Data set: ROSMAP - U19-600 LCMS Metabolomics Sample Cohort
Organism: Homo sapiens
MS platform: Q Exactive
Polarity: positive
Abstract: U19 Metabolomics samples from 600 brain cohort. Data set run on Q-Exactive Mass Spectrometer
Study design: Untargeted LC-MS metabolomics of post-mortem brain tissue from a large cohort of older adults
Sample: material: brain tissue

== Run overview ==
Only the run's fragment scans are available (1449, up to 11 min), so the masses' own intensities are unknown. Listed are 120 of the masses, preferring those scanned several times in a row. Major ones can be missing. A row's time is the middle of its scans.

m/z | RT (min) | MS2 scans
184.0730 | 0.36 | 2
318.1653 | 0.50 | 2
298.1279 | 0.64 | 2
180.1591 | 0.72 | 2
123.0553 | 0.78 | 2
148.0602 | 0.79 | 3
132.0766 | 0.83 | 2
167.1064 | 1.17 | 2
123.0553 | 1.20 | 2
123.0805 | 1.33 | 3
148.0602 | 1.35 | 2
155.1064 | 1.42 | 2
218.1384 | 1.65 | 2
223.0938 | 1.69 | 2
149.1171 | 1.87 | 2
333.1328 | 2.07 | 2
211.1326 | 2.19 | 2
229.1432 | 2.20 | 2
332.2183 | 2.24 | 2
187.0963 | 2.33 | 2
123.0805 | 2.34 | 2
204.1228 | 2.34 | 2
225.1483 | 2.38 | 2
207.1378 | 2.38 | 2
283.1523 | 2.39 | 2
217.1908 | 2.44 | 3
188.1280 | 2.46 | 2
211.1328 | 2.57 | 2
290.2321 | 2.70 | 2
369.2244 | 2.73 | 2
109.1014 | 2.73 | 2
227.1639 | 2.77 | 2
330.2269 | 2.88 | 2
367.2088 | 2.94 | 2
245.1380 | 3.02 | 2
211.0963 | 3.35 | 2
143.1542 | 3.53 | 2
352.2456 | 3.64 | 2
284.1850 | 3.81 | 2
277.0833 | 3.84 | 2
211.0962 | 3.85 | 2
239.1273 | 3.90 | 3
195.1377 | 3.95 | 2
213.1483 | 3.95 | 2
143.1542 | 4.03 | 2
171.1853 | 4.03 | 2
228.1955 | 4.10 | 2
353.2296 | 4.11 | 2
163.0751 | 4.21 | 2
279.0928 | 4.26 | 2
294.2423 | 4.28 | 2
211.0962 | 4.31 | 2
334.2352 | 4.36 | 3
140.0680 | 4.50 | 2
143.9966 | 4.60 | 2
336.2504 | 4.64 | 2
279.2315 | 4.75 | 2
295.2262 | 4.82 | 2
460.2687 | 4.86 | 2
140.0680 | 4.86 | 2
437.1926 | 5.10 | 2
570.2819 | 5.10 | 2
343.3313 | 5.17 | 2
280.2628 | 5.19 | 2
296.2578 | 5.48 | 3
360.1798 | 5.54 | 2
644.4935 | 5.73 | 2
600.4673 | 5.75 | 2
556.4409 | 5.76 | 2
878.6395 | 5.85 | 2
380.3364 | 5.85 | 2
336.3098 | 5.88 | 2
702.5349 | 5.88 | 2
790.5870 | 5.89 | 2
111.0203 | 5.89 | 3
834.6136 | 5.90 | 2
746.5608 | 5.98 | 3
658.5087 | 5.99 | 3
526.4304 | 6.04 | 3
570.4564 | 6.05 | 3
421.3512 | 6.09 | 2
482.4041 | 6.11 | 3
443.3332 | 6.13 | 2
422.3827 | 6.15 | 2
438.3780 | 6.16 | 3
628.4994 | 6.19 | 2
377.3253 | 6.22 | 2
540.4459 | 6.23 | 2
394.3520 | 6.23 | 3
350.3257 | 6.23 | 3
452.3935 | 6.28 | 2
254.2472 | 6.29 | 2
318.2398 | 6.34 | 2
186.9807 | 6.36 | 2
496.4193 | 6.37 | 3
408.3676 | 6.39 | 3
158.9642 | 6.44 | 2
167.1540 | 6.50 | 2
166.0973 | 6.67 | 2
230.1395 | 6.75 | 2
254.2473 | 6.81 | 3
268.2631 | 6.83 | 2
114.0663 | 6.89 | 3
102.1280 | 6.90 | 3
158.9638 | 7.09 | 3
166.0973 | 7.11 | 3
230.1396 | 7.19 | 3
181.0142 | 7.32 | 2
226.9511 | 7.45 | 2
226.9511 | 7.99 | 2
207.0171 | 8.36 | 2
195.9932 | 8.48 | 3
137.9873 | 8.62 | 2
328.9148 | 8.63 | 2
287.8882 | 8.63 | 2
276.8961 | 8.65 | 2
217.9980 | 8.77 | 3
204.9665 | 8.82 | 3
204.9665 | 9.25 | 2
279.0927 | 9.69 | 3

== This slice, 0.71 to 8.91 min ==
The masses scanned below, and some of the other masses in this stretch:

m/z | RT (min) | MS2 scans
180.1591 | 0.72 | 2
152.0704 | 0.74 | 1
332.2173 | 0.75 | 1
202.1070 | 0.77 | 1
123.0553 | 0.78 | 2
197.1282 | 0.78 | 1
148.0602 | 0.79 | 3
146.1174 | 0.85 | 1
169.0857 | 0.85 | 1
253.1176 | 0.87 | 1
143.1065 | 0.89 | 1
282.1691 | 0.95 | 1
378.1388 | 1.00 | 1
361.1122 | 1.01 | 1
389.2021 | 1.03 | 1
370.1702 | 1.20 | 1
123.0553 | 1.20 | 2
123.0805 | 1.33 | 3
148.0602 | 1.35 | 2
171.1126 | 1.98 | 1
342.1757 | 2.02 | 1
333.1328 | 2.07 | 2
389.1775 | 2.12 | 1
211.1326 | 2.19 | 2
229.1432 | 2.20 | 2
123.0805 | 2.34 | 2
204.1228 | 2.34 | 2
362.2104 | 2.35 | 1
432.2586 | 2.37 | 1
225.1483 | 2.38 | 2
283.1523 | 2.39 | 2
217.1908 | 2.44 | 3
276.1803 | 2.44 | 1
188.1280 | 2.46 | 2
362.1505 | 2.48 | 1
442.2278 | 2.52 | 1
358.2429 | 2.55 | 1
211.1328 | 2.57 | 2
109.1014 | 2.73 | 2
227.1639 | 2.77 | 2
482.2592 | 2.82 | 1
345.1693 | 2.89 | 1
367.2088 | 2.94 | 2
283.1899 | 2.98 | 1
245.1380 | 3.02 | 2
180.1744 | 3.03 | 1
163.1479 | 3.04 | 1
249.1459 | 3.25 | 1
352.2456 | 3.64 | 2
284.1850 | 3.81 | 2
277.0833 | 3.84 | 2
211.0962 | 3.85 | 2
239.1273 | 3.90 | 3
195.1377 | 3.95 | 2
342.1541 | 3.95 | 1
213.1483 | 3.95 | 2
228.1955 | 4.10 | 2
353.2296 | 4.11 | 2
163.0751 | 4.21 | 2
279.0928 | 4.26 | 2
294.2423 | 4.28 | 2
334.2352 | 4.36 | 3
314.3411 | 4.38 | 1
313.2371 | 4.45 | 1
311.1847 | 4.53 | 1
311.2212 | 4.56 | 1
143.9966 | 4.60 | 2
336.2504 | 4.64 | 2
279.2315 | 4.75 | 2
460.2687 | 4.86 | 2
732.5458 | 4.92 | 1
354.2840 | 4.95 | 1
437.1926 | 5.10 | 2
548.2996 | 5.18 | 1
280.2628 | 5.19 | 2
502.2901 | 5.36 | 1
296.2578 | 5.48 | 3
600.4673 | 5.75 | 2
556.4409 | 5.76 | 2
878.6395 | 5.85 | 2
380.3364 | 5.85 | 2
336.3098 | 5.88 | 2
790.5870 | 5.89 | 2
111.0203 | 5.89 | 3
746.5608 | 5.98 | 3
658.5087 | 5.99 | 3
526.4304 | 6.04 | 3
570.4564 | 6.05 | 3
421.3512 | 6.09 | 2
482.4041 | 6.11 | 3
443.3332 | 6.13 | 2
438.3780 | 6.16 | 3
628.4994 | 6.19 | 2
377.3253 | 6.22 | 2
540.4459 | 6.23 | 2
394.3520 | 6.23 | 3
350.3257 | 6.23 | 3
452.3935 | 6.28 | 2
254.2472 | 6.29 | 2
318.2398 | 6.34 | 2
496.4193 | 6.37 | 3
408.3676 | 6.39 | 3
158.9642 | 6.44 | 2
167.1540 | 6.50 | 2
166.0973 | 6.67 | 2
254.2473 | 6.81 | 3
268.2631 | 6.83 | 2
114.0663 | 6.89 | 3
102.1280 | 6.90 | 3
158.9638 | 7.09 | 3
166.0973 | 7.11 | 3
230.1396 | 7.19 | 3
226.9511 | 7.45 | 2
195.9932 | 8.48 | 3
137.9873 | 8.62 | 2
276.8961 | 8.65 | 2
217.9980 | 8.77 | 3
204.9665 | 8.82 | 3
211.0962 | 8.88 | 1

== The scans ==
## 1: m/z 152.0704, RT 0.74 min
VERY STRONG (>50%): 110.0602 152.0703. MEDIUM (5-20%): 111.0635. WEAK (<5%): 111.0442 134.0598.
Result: Composition C8H10NO2+; not identified further. (p = 1.00).
Assigned peaks:
- 110.0602: C6H8NO+ (C2H2O lost)
- 152.0703: C8H10NO2+ (precursor)

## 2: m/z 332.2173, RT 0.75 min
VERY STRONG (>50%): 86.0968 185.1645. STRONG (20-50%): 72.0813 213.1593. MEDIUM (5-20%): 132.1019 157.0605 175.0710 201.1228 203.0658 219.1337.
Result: C15H30N3O5+; most likely C15H29N3O5 as [M+H]+. No structure assigned. (p = 0.96).
Candidates for C15H29N3O5 [M+H]+, with the chance of each:
- Leu-Val-Thr, CC(C)CC(N)C(=O)NC(C(=O)NC(C(=O)O)C(C)O)C(C)C 9%
- Ile-Val-Thr, CCC(C)C(N)C(=O)NC(C(=O)NC(C(=O)O)C(C)O)C(C)C 3%
- other 88%
Assigned peaks:
- 72.0813: C4H10N+
- 86.0968: C5H12N+
- 132.1019: C6H14NO2+
- 157.0605: C6H9N2O3+ (C9H21NO2 lost)
- 175.0710: C6H11N2O4+ (C9H19NO lost)
- 185.1645: C10H21N2O+ (C5H9NO4 lost)
- 201.1228: C9H17N2O3+ (C6H13NO2 lost)
- 203.0658: C7H11N2O5+ (C8H19N lost)
- 213.1593: C11H21N2O2+ (C4H9NO3 lost)
- 219.1337: C9H19N2O4+ (C6H11NO lost)

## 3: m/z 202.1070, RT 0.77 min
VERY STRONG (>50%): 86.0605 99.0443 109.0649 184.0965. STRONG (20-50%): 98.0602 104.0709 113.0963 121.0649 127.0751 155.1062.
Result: Composition C9H16NO4+; not identified further. (p = 1.00).
Assigned peaks:
- 86.0605: C4H8NO+ (C5H8O3 lost)
- 98.0602: C5H8NO+ (C4H8O3 lost)
- 99.0443: C5H7O2+ (C4H9NO2 lost)
- 104.0709: C4H10NO2+ (C5H6O2 lost)
- 109.0649: C7H9O+ (C2H7NO3 lost)
- 113.0963: C7H13O+ (C2H3NO3 lost)
- 121.0649: C8H9O+
- 127.0751: C7H11O2+ (C2H5NO2 lost)
- 184.0965: C9H14NO3+ (H2O lost)

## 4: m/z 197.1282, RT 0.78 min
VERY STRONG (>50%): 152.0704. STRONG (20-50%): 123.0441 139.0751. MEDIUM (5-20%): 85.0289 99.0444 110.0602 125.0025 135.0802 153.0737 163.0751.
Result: Composition C10H17N2O2+; not identified further. (p = 0.91).
Candidates for C10H13NO2 [M+NH4]+, with the chance of each:
- phenacetin, CCOc1ccc(NC(C)=O)cc1 11%
- other 89%
Assigned peaks:
- 85.0289: C4H5O2+ (C6H12N2 lost)
- 99.0444: C5H7O2+ (C5H10N2 lost)
- 110.0602: C6H8NO+ (C4H9NO lost)
- 123.0441: C7H7O2+ (C3H10N2 lost)
- 135.0802: C9H11O+ (CH6N2O lost)
- 139.0751: C8H11O2+ (C2H6N2 lost)
- 152.0704: C8H10NO2+ (C2H7N lost)

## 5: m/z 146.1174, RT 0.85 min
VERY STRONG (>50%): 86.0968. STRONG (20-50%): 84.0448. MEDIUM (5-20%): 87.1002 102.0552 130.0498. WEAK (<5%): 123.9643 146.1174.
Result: Composition C7H16NO2+; not identified further. (p = 1.00).
Assigned peaks:
- 84.0448: C4H6NO+
- 86.0968: C5H12N+ (C2H4O2 lost)
- 102.0552: C4H8NO2+ (C3H8 lost)
- 146.1174: C7H16NO2+ (precursor)

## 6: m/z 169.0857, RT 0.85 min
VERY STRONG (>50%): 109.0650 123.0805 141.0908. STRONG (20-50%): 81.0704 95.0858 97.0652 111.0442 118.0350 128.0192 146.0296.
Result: Composition C9H13O3+; not identified further. (p = 1.00).
Assigned peaks:
- 81.0704: C6H9+ (C3H4O3 lost)
- 95.0858: C7H11+ (C2H2O3 lost)
- 97.0652: C6H9O+ (C3H4O2 lost)
- 109.0650: C7H9O+ (C2H4O2 lost)
- 111.0442: C6H7O2+ (C3H6O lost)
- 123.0805: C8H11O+ (CH2O2 lost)
- 141.0908: C8H13O2+ (CO lost)

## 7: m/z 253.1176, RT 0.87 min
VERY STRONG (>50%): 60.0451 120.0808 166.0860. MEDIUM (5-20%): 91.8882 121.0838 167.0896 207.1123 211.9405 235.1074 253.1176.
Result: [M+H]+ of C12H16N2O4: Ser-phe, NC(CO)C(=O)NC(Cc1ccccc1)C(=O)O, or an isomer much like it. (p = 0.92). Class: Carboxylic acids and derivatives.
Assigned peaks:
- 60.0451: C2H6NO+ (C10H11NO3 lost)
- 120.0808: C8H10N+ (C4H7NO4 lost)
- 166.0860: C9H12NO2+ (C3H5NO2 lost)
- 207.1123: C11H15N2O2+ (CH2O2 lost)
- 235.1074: C12H15N2O3+ (H2O lost)
- 253.1176: C12H17N2O4+ (precursor)

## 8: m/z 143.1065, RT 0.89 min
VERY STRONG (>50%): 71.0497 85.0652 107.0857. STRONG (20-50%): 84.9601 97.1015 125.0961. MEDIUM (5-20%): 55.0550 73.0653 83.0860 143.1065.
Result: Composition C8H15O2+; not identified further. (p = 1.00).
Assigned peaks:
- 55.0550: C4H7+ (C4H8O2 lost)
- 71.0497: C4H7O+ (C4H8O lost)
- 73.0653: C4H9O+ (C4H6O lost)
- 83.0860: C6H11+ (C2H4O2 lost)
- 85.0652: C5H9O+ (C3H6O lost)
- 97.1015: C7H13+ (CH2O2 lost)
- 107.0857: C8H11+ (2 H2O lost)
- 125.0961: C8H13O+ (H2O lost)
- 143.1065: C8H15O2+ (precursor)

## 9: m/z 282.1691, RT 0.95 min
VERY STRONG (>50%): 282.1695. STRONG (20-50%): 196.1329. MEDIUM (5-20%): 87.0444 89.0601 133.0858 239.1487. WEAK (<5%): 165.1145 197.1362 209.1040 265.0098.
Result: Composition C15H24NO4+; not identified further. (p = 1.00).
Assigned peaks:
- 87.0444: C4H7O2+ (C11H17NO2 lost)
- 165.1145: C10H15NO+•
- 196.1329: C11H18NO2+ (C4H6O2 lost)
- 282.1695: C15H24NO4+ (precursor)

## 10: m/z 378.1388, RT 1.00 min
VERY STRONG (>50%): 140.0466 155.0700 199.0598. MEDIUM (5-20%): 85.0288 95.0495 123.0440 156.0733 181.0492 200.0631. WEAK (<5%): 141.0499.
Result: [M+NH4]+ of C15H20O10: Glucosyringic acid, COc1cc(C(=O)O)cc(OC)c1OC1OC(CO)C(O)C(O)C1O, or an isomer much like it. (p = 0.94). Class: Tannins.
Candidates for C15H20O10 [M+NH4]+, with the chance of each:
- Glucosyringic acid, COc1cc(C(=O)O)cc(OC)c1OC1OC(CO)C(O)C(O)C1O 40%
- Benzoic acid + 1O, 2MeO, O-Hex, COc1cc(C(=O)OC2OC(CO)C(O)C(O)C2O)cc(OC)c1O 12%
- other 48%
Assigned peaks:
- 85.0288: C4H5O2+
- 95.0495: C6H7O+
- 123.0440: C7H7O2+
- 140.0466: C7H8O3+•
- 155.0700: C8H11O3+
- 181.0492: C9H9O4+ (C6H15NO6 lost)
- 199.0598: C9H11O5+ (C6H13NO5 lost)

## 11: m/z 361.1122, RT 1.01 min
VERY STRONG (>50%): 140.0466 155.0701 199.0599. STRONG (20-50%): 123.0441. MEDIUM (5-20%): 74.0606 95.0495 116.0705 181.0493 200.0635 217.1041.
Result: Comes out with scan 10, and the two masses fit one molecule, C15H20O10, as [M+NH4]+ there and [M+H]+ here. So this ion is probably C15H21O10+.
Candidates for C15H20O10 [M+H]+, with the chance of each:
- Benzoic acid + 1O, 2MeO, O-Hex, COc1cc(C(=O)OC2OC(CO)C(O)C(O)C2O)cc(OC)c1O 29%
- Glucosyringic acid, COc1cc(C(=O)O)cc(OC)c1OC1OC(CO)C(O)C(O)C1O 13%
- other 58%
Assigned peaks:
- 95.0495: C6H7O+
- 123.0441: C7H7O2+
- 140.0466: C7H8O3+•
- 155.0701: C8H11O3+
- 181.0493: C9H9O4+ (C6H12O6 lost)
- 199.0599: C9H11O5+ (C6H10O5 lost)

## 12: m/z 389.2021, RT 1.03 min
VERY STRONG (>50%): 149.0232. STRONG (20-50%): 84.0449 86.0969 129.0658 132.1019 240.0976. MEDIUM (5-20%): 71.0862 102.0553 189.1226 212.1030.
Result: C16H29N4O7+; most likely C16H28N4O7 as [M+H]+. No structure assigned. (p = 0.96).
Candidates for C16H28N4O7 [M+H]+, with the chance of each:
- Glu-Gln-Leu, CC(C)CC(NC(=O)C(CCC(N)=O)NC(=O)C(N)CCC(=O)O)C(=O)O 17%
- Gln-Glu-Leu, CC(C)CC(NC(=O)C(CCC(=O)O)NC(=O)C(N)CCC(N)=O)C(=O)O 6%
- Glu-Gln-Ile, CCC(C)C(NC(=O)C(CCC(N)=O)NC(=O)C(N)CCC(=O)O)C(=O)O 4%
- other 73%
Assigned peaks:
- 71.0862: C5H11+
- 84.0449: C4H6NO+
- 86.0969: C5H12N+
- 102.0553: C4H8NO2+
- 129.0658: C5H9N2O2+
- 132.1019: C6H14NO2+
- 149.0232: C8H5O3+
- 189.1226: C8H17N2O3+
- 212.1030: C9H14N3O3+ (C7H15NO4 lost)
- 240.0976: C10H14N3O4+ (C6H15NO3 lost)

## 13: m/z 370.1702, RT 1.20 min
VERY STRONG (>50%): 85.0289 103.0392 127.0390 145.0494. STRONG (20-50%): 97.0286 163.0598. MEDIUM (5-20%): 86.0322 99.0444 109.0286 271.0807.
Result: C14H28NO10+; most likely C14H24O10 as [M+NH4]+. No structure assigned. (p = 0.99). Class: Saccharolipids.
Candidates for C14H24O10 [M+NH4]+, with the chance of each:
- CCOC1OC(COC(=O)CC(C)(O)CC(=O)O)C(O)C(O)C1O 23%
- CCOC1OC(CO)C(OC(=O)CC(C)(O)CC(=O)O)C(O)C1O 7%
- other 70%
Assigned peaks:
- 85.0289: C4H5O2+
- 97.0286: C5H5O2+
- 99.0444: C5H7O2+
- 103.0392: C4H7O3+
- 109.0286: C6H5O2+
- 127.0390: C6H7O3+
- 145.0494: C6H9O4+
- 163.0598: C6H11O5+
- 271.0807: C12H15O7+

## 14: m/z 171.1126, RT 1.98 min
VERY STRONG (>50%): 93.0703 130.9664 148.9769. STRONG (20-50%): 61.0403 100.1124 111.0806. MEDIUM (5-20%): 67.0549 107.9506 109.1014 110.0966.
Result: C8H15N2O2+; most likely C8H14N2O2 as [M+H]+. No structure assigned. (p = 0.95).
Assigned peaks:
- 67.0549: C5H7+ (C3H8N2O2 lost)
- 93.0703: C7H9+ (CH6N2O2 lost)
- 100.1124: C6H14N+ (C2HNO2 lost)
- 110.0966: C7H12N+ (CH3NO2 lost)
- 111.0806: C7H11O+ (CH4N2O lost)

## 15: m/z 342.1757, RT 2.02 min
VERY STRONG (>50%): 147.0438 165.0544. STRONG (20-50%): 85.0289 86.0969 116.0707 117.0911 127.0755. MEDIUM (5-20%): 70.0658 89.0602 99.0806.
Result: Composition C13H28NO9+; not identified further. This scan alone may not settle the call. (p = 0.95).
Assigned peaks:
- 85.0289: C4H5O2+
- 89.0602: C4H9O2+
- 99.0806: C6H11O+
- 117.0911: C6H13O2+
- 127.0755: C7H11O2+
- 147.0438: C9H7O2+
- 165.0544: C9H9O3+

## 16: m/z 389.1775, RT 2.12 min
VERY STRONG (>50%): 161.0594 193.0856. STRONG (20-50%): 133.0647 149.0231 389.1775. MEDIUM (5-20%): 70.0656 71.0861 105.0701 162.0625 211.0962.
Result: Fragments with one fitting formula: 105.0701 C8H9+, 71.0861 C5H11+, 70.0656 C4H8N+. Ranked ion formulas (unconfirmed): C22H29O4S+, score 0.46; C16H30NaO9+, score 0.27.

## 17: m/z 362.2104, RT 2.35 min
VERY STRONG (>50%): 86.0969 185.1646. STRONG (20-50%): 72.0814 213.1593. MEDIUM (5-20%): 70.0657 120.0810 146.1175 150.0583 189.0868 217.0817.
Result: C16H32N3O4S+; most likely C16H31N3O4S as [M+H]+. No structure assigned. (p = 0.97). Class: Polypeptides.
Candidates for C16H31N3O4S [M+H]+, with the chance of each:
- Ile-Val-Met, CCC(C)C(N)C(=O)NC(C(=O)NC(CCSC)C(=O)O)C(C)C 19%
- Leu-Val-Met, CSCCC(NC(=O)C(NC(=O)C(N)CC(C)C)C(C)C)C(=O)O 5%
- Val-Ile-Met, CCC(C)C(NC(=O)C(N)C(C)C)C(=O)NC(CCSC)C(=O)O 4%
- other 72%
Assigned peaks:
- 70.0657: C4H8N+
- 72.0814: C4H10N+
- 86.0969: C5H12N+
- 120.0810: C8H10N+
- 146.1175: C7H16NO2+
- 150.0583: C5H12NO2S+
- 185.1646: C10H21N2O+ (C6H11NO3S lost)
- 189.0868: C7H13N2O4+ (C9H19NS lost)
- 213.1593: C11H21N2O2+ (C5H11NO2S lost)

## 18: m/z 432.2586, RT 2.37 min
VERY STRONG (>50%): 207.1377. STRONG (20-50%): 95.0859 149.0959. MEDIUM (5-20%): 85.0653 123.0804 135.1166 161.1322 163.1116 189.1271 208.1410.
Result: C21H38NO8+; most likely C21H34O8 as [M+NH4]+. No structure assigned. (p = 0.91).
Assigned peaks:
- 85.0653: C5H9O+
- 95.0859: C7H11+
- 123.0804: C8H11O+
- 135.1166: C10H15+
- 149.0959: C10H13O+
- 161.1322: C12H17+
- 163.1116: C11H15O+
- 189.1271: C13H17O+
- 207.1377: C13H19O2+

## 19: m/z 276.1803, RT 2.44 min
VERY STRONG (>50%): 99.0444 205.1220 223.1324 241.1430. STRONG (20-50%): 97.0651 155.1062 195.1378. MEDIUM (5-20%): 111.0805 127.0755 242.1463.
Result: Composition C13H26NO5+; not identified further. (p = 1.00).
Assigned peaks:
- 97.0651: C6H9O+ (C7H17NO4 lost)
- 99.0444: C5H7O2+ (C8H19NO3 lost)
- 111.0805: C7H11O+ (C6H15NO4 lost)
- 127.0755: C7H11O2+ (C6H15NO3 lost)
- 155.1062: C9H15O2+ (C4H11NO3 lost)
- 195.1378: C12H19O2+
- 205.1220: C13H17O2+
- 223.1324: C13H19O3+ (2 H2O + NH3 lost)
- 241.1430: C13H21O4+ (H2O + NH3 lost)

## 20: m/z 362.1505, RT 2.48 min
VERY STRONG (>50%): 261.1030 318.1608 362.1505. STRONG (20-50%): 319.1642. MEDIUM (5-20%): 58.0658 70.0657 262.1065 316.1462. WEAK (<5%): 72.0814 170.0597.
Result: [M+H]+ of C18H20FN3O4. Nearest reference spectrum Levofloxacin, O1CC(C)n2cc(C(=O)O)c(=O)c3cc(F)c(N4CCN(C)CC4)c1c32; the fit is partial, so an isomer is as likely. (Organoheterocyclic compounds / Quinolines and derivatives).
Assigned peaks:
- 58.0658: C3H8N+
- 70.0657: C4H8N+
- 72.0814: C4H10N+
- 316.1462: C17H19FN3O2+ (CH2O2 lost)
- 318.1608: C17H21FN3O2+ (CO2 lost)
- 362.1505: C18H21FN3O4+ (precursor)

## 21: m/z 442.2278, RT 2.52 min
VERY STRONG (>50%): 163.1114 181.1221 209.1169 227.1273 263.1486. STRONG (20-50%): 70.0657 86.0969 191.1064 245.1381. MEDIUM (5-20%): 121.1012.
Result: Composition C18H36NO11+; not identified further. (p = 0.99).
Assigned peaks:
- 121.1012: C9H13+
- 163.1114: C11H15O+
- 181.1221: C11H17O2+
- 191.1064: C12H15O2+
- 209.1169: C12H17O3+
- 227.1273: C12H19O4+
- 245.1381: C12H21O5+ (C6H15NO6 lost)
- 263.1486: C12H23O6+ (C6H13NO5 lost)

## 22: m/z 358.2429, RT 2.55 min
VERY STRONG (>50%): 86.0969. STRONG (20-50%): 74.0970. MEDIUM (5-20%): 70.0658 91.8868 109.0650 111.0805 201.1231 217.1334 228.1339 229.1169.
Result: Fragments with one fitting formula: 111.0805 C7H11O+, 109.0650 C7H9O+, 86.0969 C5H12N+, 74.0970 C4H12N+.

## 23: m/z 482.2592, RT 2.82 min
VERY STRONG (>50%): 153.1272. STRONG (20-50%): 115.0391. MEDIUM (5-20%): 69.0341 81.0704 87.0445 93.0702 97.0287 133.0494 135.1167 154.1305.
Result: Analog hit: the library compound | CC(O)C=CC1C(C)CC(OC2OC(COC3OCC(O)(CO)C3O)C(O)C(O)C2O)CC1(C)C | [M+NH4]+ | delta -42.0470 | -C3H6. That gives C21H36O11 ([M+NH4]+). The formula is firmer than the structure.
Assigned peaks:
- 69.0341: C4H5O+
- 81.0704: C6H9+
- 87.0445: C4H7O2+
- 93.0702: C7H9+
- 97.0287: C5H5O2+
- 115.0391: C5H7O3+
- 133.0494: C5H9O4+
- 135.1167: C10H15+
- 153.1272: C10H17O+

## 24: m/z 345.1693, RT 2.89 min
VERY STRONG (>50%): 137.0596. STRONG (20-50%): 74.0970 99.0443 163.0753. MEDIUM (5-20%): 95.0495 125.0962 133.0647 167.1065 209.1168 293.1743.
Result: C20H25O5+; most likely C20H24O5 as [M+H]+. No structure assigned. (p = 0.85).
Candidates, with the chance of each:
- Secoisolariciresinol, COc1cc(CC(CO)C(CO)Cc2ccc(O)c(OC)c2)ccc1O as [M+H-H2O]+ 17%
- CC=Cc1ccc(OC(C)C(O)c2ccc(O)c(OC)c2)c(OC)c1 as [M+H]+ 5%
- 3,4-Divanillyltetrahydrofuran, COc1cc(CC2COCC2Cc2ccc(O)c(OC)c2)ccc1O as [M+H]+ 5%
- C=CCC1CC2(C(C)Cc3ccc(OC)c(O)c3)OCOC2=CC1=O as [M+H]+ 4%
- other 69%
Assigned peaks:
- 95.0495: C6H7O+
- 99.0443: C5H7O2+
- 125.0962: C8H13O+
- 133.0647: C9H9O+
- 137.0596: C8H9O2+
- 163.0753: C10H11O2+ (C10H14O3 lost)
- 167.1065: C10H15O2+ (C10H10O3 lost)
- 209.1168: C12H17O3+ (C8H8O2 lost)

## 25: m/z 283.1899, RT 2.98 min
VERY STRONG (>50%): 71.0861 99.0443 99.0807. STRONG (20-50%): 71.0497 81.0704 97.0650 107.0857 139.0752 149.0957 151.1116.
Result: Composition C16H27O4+; not identified further. (p = 0.99).
Assigned peaks:
- 71.0497: C4H7O+
- 71.0861: C5H11+
- 81.0704: C6H9+
- 97.0650: C6H9O+ (C10H18O3 lost)
- 99.0443: C5H7O2+ (C11H20O2 lost)
- 99.0807: C6H11O+ (C10H16O3 lost)
- 107.0857: C8H11+ (C8H16O4 lost)
- 139.0752: C8H11O2+ (C8H16O2 lost)
- 149.0957: C10H13O+ (C6H14O3 lost)
- 151.1116: C10H15O+ (C6H12O3 lost)

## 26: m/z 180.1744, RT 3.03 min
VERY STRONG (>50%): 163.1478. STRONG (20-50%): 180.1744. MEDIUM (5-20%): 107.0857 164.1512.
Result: Composition C12H22N+; not identified further. (p = 1.00). Class: Organonitrogen compounds.
Assigned peaks:
- 107.0857: C8H11+ (C4H11N lost)
- 163.1478: C12H19+ (NH3 lost)
- 180.1744: C12H22N+ (precursor)

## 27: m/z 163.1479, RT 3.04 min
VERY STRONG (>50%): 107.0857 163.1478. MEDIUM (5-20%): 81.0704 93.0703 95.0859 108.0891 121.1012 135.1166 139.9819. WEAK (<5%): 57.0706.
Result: Composition C12H19+; not identified further. (p = 0.99).
Assigned peaks:
- 57.0706: C4H9+ (C8H10 lost)
- 81.0704: C6H9+ (C6H10 lost)
- 93.0703: C7H9+ (C5H10 lost)
- 95.0859: C7H11+ (C5H8 lost)
- 107.0857: C8H11+ (C4H8 lost)
- 121.1012: C9H13+ (C3H6 lost)
- 135.1166: C10H15+ (C2H4 lost)
- 163.1478: C12H19+ (precursor)

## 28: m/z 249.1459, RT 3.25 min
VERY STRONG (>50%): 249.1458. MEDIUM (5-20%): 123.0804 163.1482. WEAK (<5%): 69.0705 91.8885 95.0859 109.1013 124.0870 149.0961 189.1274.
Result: C13H22NaO3+; most likely C13H22O3 as [M+Na]+. No structure assigned. This ion alone may not settle the call. (p = 0.91).
Assigned peaks:
- 69.0705: C5H9+ (C8H13NaO3 lost)
- 95.0859: C7H11+ (C6H11NaO3 lost)
- 109.1013: C8H13+ (C5H9NaO3 lost)
- 123.0804: C8H11O+ (C5H11NaO2 lost)
- 149.0961: C10H13O+
- 163.1482: C12H19+ (CH3NaO3 lost)
- 189.1274: C13H17O+
- 249.1458: C13H22NaO3+ (precursor)

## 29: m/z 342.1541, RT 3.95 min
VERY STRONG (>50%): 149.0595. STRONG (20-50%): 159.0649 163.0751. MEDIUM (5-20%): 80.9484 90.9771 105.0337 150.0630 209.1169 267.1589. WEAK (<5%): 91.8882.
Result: C16H24NO7+; most likely C16H20O7 as [M+NH4]+. No structure assigned. (p = 0.96). Class: Benzene and substituted derivatives.
Assigned peaks:
- 105.0337: C7H5O+
- 149.0595: C9H9O2+ (C7H15NO5 lost)
- 159.0649: C7H11O4+ (C9H13NO3 lost)
- 163.0751: C10H11O2+ (C6H13NO5 lost)
- 209.1169: C12H17O3+ (C4H7NO4 lost)
- 267.1589: C15H23O4+ (CHNO3 lost)

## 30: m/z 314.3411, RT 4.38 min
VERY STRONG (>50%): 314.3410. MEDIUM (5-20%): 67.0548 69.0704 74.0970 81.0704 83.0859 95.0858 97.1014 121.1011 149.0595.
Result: Composition C20H44NO+; not identified further. (p = 0.94).
Assigned peaks:
- 67.0548: C5H7+
- 69.0704: C5H9+
- 74.0970: C4H12N+
- 81.0704: C6H9+
- 83.0859: C6H11+
- 95.0858: C7H11+
- 97.1014: C7H13+
- 314.3410: C20H44NO+ (precursor)

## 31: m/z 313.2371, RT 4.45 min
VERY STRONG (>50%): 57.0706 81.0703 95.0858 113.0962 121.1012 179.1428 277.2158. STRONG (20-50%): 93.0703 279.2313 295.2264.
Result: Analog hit: FA 18:1;O2 | [M+H-H2O]+ | delta +15.9949 | +O. Ion formula C18H33O4+. The scaffold is a hypothesis.
Assigned peaks:
- 57.0706: C4H9+
- 81.0703: C6H9+
- 93.0703: C7H9+
- 95.0858: C7H11+
- 113.0962: C7H13O+
- 121.1012: C9H13+ (C9H20O4 lost)
- 179.1428: C12H19O+ (C6H14O3 lost)
- 277.2158: C18H29O2+ (2 H2O lost)
- 295.2264: C18H31O3+ (H2O lost)

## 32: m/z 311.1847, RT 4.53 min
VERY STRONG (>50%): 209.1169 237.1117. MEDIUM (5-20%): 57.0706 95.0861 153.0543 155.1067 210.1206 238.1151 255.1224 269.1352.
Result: Composition C17H27O5+; not identified further. (p = 0.99).
Assigned peaks:
- 57.0706: C4H9+
- 95.0861: C7H11+
- 153.0543: C8H9O3+ (C9H18O2 lost)
- 155.1067: C9H15O2+ (C8H12O3 lost)
- 209.1169: C12H17O3+ (C5H10O2 lost)
- 237.1117: C13H17O4+ (C4H10O lost)
- 255.1224: C13H19O5+ (C4H8 lost)

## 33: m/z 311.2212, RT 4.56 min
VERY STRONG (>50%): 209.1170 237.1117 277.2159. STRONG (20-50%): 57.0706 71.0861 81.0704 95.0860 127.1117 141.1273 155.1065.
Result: Composition C18H31O4+; not identified further. (p = 0.99).
Assigned peaks:
- 57.0706: C4H9+
- 71.0861: C5H11+
- 81.0704: C6H9+
- 95.0860: C7H11+
- 127.1117: C8H15O+ (C10H16O3 lost)
- 141.1273: C9H17O+ (C9H14O3 lost)
- 155.1065: C9H15O2+ (C9H16O2 lost)
- 209.1170: C12H17O3+ (C6H14O lost)

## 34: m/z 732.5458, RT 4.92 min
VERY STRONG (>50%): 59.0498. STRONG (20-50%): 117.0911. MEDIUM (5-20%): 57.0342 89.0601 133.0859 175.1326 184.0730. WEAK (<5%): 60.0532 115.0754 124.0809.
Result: Best structure, with high confidence: PPG (12), CC(O)COC(C)COC(C)COC(C)COC(C)COC(C)COC(C)COC(C)COC(C)COC(C)COC(C)COC(C)CO (C36H74O13, [M+NH4]+). (p = 0.92). Class: Organooxygen compounds.
Candidates for C36H74O13 [M+NH4]+, with the chance of each:
- PPG (12), CC(O)COC(C)COC(C)COC(C)COC(C)COC(C)COC(C)COC(C)COC(C)COC(C)COC(C)COC(C)CO 92%
- other 8%
Assigned peaks:
- 57.0342: C3H5O+
- 59.0498: C3H7O+
- 89.0601: C4H9O2+
- 117.0911: C6H13O2+
- 133.0859: C6H13O3+
- 175.1326: C9H19O3+

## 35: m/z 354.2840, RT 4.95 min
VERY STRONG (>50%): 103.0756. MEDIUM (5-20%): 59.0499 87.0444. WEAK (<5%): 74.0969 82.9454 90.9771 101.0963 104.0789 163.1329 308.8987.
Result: C17H40NO6+; most likely C17H36O6 as [M+NH4]+. No structure assigned. (p = 0.92). Class: Organooxygen compounds.
Candidates for C17H36O6 [M+NH4]+, with the chance of each:
- CCCCOCCOCCOCOCCOCCOCCCC 42%
- other 58%
Assigned peaks:
- 59.0499: C3H7O+
- 87.0444: C4H7O2+
- 103.0756: C5H11O2+
- 163.1329: C8H19O3+ (C9H21NO3 lost)

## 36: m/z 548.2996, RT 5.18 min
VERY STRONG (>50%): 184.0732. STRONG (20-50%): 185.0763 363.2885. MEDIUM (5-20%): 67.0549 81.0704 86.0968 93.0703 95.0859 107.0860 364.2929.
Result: [M+H]+ of LPS 20:3, C26H46NO9P. (p = 0.90).
Assigned peaks:
- 67.0549: C5H7+
- 81.0704: C6H9+
- 86.0968: C5H12N+
- 93.0703: C7H9+
- 95.0859: C7H11+
- 107.0860: C8H11+
- 184.0732: C5H15NO4P+
- 363.2885: C23H39O3+ (C3H8NO6P lost)

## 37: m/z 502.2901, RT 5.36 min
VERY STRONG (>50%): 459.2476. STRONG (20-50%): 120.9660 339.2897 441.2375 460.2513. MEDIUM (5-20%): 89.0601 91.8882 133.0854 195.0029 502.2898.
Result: C23H46NNaO7P+; most likely C23H46NO7P as [M+Na]+. No structure assigned. (p = 0.95). Class: Glycerophospholipids.
Assigned peaks:
- 89.0601: C4H9O2+
- 133.0854: C6H13O3+
- 195.0029: C3H9NaO6P+
- 339.2897: C21H39O3+ (C2H7NNaO4P lost)
- 441.2375: C21H39NaO6P+ (C2H7NO lost)
- 459.2476: C21H41NaO7P+ (C2H5N lost)
- 502.2898: C23H46NNaO7P+ (precursor)

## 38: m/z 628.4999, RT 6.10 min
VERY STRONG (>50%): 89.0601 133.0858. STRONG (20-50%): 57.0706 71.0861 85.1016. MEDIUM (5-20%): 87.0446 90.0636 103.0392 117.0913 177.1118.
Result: Level 3: related to the [M+NH4]+ ion of Polidocanol, CCCCCCCCCCCCOCCOCCOCCOCCOCCOCCOCCOCCOCCO, with +C2H4 (+28.0313 Da). Likely C32H66O10, observed as [M+NH4]+. Most simply C2H4 more (chain two carbons longer, or two methyls), position undetermined. The formula is firmer than the structure.
Assigned peaks:
- 57.0706: C4H9+
- 71.0861: C5H11+
- 85.1016: C6H13+
- 87.0446: C4H7O2+
- 89.0601: C4H9O2+
- 117.0913: C6H13O2+
- 133.0858: C6H13O3+
- 177.1118: C8H17O4+

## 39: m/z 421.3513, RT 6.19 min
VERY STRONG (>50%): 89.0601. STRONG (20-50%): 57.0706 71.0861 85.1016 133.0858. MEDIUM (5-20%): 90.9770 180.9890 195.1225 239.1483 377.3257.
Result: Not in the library, but it fragments like Laureth-5 (CCCCCCCCCCCCOCCOCCOCCOCCOCCO) offset by +14.0157 = +CH2. Ion C23H49O6+, neutral C23H48O6. The link is tentative.
Assigned peaks:
- 57.0706: C4H9+
- 71.0861: C5H11+
- 85.1016: C6H13+
- 195.1225: C8H19O5+
- 239.1483: C10H23O6+ (C13H26 lost)

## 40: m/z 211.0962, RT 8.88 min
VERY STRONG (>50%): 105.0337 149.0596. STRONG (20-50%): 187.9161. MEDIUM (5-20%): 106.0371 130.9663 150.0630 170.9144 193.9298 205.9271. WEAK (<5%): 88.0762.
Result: Likely 2-(2-Hydroxyethoxy)ethyl benzoate, O=C(OCCOCCO)c1ccccc1 (C11H14O4, [M+H]+). (p = 0.77). Class: Benzene and substituted derivatives.
Candidates for C11H14O4 [M+H]+, with the chance of each:
- 2-(2-Hydroxyethoxy)ethyl benzoate, O=C(OCCOCCO)c1ccccc1 77%
- other 23%
Assigned peaks:
- 105.0337: C7H5O+ benzoyl
- 149.0596: C9H9O2+ (C2H6O2 lost)

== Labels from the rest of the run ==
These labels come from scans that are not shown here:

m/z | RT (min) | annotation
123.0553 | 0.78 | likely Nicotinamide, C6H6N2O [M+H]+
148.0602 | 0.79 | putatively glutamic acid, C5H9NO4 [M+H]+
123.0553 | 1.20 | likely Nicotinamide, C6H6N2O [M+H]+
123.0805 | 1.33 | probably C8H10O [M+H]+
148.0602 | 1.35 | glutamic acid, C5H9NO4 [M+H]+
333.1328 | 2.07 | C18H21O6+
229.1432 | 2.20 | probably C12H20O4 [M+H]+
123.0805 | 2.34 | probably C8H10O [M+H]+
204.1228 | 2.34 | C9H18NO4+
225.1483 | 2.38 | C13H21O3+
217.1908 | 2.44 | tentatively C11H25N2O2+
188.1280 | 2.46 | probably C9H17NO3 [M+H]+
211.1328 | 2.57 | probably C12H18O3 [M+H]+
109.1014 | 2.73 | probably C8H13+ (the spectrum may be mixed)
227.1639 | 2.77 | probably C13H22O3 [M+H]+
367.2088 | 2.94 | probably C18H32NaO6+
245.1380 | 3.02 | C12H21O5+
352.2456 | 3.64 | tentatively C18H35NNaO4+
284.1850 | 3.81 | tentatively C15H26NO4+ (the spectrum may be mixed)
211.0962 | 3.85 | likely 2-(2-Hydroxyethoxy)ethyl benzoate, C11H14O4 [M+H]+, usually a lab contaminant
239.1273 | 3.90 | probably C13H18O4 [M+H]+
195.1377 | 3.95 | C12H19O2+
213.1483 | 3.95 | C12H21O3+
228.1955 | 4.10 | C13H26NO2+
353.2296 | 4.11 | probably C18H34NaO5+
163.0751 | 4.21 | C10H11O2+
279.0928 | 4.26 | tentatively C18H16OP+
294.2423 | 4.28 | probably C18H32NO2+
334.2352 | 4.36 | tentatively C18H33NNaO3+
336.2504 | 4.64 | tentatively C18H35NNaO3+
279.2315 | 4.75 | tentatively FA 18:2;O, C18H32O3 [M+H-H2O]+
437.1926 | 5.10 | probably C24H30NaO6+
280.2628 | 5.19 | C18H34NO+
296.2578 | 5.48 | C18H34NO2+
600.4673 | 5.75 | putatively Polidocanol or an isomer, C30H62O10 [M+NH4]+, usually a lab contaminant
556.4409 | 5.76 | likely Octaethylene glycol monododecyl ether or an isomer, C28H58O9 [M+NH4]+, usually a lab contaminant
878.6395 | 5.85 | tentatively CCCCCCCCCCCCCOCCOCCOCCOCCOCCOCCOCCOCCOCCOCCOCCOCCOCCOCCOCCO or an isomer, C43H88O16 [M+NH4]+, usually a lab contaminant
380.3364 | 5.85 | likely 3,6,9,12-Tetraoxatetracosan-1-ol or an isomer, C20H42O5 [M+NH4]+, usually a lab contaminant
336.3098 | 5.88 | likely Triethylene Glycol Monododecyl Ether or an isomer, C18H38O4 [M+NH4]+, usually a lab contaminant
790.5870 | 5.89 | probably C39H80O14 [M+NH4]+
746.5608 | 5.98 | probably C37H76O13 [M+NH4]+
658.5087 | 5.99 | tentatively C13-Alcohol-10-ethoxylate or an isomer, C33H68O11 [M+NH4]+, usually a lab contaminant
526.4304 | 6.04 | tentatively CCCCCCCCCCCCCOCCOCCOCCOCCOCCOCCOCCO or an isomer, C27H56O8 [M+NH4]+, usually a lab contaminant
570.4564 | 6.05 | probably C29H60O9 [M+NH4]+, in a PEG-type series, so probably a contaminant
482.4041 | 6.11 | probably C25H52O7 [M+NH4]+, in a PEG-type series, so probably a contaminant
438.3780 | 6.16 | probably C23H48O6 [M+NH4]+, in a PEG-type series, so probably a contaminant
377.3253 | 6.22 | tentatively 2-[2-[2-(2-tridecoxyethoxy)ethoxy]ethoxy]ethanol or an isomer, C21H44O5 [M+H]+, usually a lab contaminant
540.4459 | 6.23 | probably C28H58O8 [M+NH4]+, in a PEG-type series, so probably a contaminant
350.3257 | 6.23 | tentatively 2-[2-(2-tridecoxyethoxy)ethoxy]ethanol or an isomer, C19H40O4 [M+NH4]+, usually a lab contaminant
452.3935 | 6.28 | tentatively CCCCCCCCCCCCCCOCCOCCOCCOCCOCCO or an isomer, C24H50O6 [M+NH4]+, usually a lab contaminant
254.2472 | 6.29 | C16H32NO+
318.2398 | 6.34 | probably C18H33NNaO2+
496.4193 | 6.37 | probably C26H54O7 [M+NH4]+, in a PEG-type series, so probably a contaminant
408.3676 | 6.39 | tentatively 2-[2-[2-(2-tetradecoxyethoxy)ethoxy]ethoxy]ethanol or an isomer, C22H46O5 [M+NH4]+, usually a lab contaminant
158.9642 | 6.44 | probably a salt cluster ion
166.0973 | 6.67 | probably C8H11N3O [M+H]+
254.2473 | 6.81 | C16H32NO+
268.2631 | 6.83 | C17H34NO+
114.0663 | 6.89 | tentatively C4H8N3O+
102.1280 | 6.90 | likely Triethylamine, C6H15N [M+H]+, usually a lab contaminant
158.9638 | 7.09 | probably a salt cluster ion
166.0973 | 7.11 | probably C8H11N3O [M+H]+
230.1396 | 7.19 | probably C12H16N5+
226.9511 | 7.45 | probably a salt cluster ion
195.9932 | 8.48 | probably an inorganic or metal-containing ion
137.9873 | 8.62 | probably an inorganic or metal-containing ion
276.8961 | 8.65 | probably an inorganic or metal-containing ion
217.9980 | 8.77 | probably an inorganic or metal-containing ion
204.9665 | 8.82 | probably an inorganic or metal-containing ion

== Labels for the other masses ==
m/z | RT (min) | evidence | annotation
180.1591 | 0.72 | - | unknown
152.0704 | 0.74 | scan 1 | C8H10NO2+
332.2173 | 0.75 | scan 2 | probably C15H29N3O5 [M+H]+
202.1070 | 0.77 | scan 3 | C9H16NO4+
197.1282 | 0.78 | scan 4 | C10H17N2O2+
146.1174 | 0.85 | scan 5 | C7H16NO2+
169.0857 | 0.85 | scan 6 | C9H13O3+
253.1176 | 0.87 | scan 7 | Ser-phe or an isomer, C12H16N2O4 [M+H]+
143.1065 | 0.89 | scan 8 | C8H15O2+
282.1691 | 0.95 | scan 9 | C15H24NO4+
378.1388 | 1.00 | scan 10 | Glucosyringic acid or an isomer, C15H20O10 [M+NH4]+
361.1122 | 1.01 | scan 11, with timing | probably [M+H]+ of the molecule that gives 378.1388 (Glucosyringic acid or an isomer)
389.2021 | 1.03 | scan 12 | probably C16H28N4O7 [M+H]+
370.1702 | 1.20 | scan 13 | probably C14H24O10 [M+NH4]+
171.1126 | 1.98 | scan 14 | probably C8H14N2O2 [M+H]+
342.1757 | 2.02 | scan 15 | probably C13H28NO9+
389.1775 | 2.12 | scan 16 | unknown
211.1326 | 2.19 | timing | probably [M+H-H2O]+ of the molecule that gives 229.1432 (C12H20O4)
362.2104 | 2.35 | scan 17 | probably C16H31N3O4S [M+H]+
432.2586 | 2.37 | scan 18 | probably C21H34O8 [M+NH4]+
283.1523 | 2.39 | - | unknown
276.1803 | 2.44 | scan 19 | C13H26NO5+
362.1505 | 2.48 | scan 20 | tentatively Levofloxacin or an isomer, C18H20FN3O4 [M+H]+
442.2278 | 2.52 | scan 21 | C18H36NO11+
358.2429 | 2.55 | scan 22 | unknown
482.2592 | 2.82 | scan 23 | probably C21H36O11 [M+NH4]+
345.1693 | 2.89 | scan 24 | probably C20H24O5 [M+H]+
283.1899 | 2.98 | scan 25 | C16H27O4+
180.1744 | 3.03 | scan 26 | C12H22N+
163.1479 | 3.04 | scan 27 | C12H19+
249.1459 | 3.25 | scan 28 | probably C13H22O3 [M+Na]+
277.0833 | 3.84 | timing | probably [M+K]+ of the molecule that gives 239.1273 (C13H18O4)
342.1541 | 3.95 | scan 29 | probably C16H20O7 [M+NH4]+
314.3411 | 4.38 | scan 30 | C20H44NO+
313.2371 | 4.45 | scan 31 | C18H33O4+
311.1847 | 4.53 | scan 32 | C17H27O5+
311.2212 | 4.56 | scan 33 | C18H31O4+
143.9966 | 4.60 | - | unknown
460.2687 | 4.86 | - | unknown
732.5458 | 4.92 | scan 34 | PPG (12), C36H74O13 [M+NH4]+, usually a lab contaminant
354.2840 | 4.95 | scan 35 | probably C17H36O6 [M+NH4]+
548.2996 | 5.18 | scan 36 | LPS 20:3, C26H46NO9P [M+H]+
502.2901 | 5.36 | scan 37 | probably C23H46NO7P [M+Na]+
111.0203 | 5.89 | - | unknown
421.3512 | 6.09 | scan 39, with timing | probably [M+H]+ of the molecule that gives 438.3780 (C23H48O6), in a PEG-type series, so probably a contaminant
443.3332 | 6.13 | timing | probably [M+Na]+ of the molecule that gives 438.3780 (C23H48O6), in a PEG-type series, so probably a contaminant
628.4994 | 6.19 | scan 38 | probably C32H66O10 [M+NH4]+, in a PEG-type series, so probably a contaminant
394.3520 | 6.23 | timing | probably [M+NH4]+ of the molecule that gives 377.3253 (C21H44O5), usually a lab contaminant
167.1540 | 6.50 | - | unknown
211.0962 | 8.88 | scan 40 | likely 2-(2-Hydroxyethoxy)ethyl benzoate, C11H14O4 [M+H]+, usually a lab contaminant

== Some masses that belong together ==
- At 1.00 min, 2 masses probably come from one molecule, Glucosyringic acid or an isomer (C15H20O10): 378.1388 [M+NH4]+ and 361.1122 [M+H]+.
- At 2.20 min, 2 masses probably come from one molecule, C12H20O4: 229.1432 [M+H]+ and 211.1326 [M+H-H2O]+.
- At 3.90 min, 2 masses probably come from one molecule, C13H18O4: 239.1273 [M+H]+ and 277.0833 [M+K]+.
- At 6.16 min, 3 masses probably come from one molecule, C23H48O6, in a PEG-type series, so probably a contaminant: 438.3780 [M+NH4]+, 421.3512 [M+H]+ and 443.3332 [M+Na]+.
- At 6.22 min, 2 masses probably come from one molecule, tentatively 2-[2-[2-(2-tridecoxyethoxy)ethoxy]ethoxy]ethanol or an isomer (C21H44O5), usually a lab contaminant: 377.3253 [M+H]+ and 394.3520 [M+NH4]+.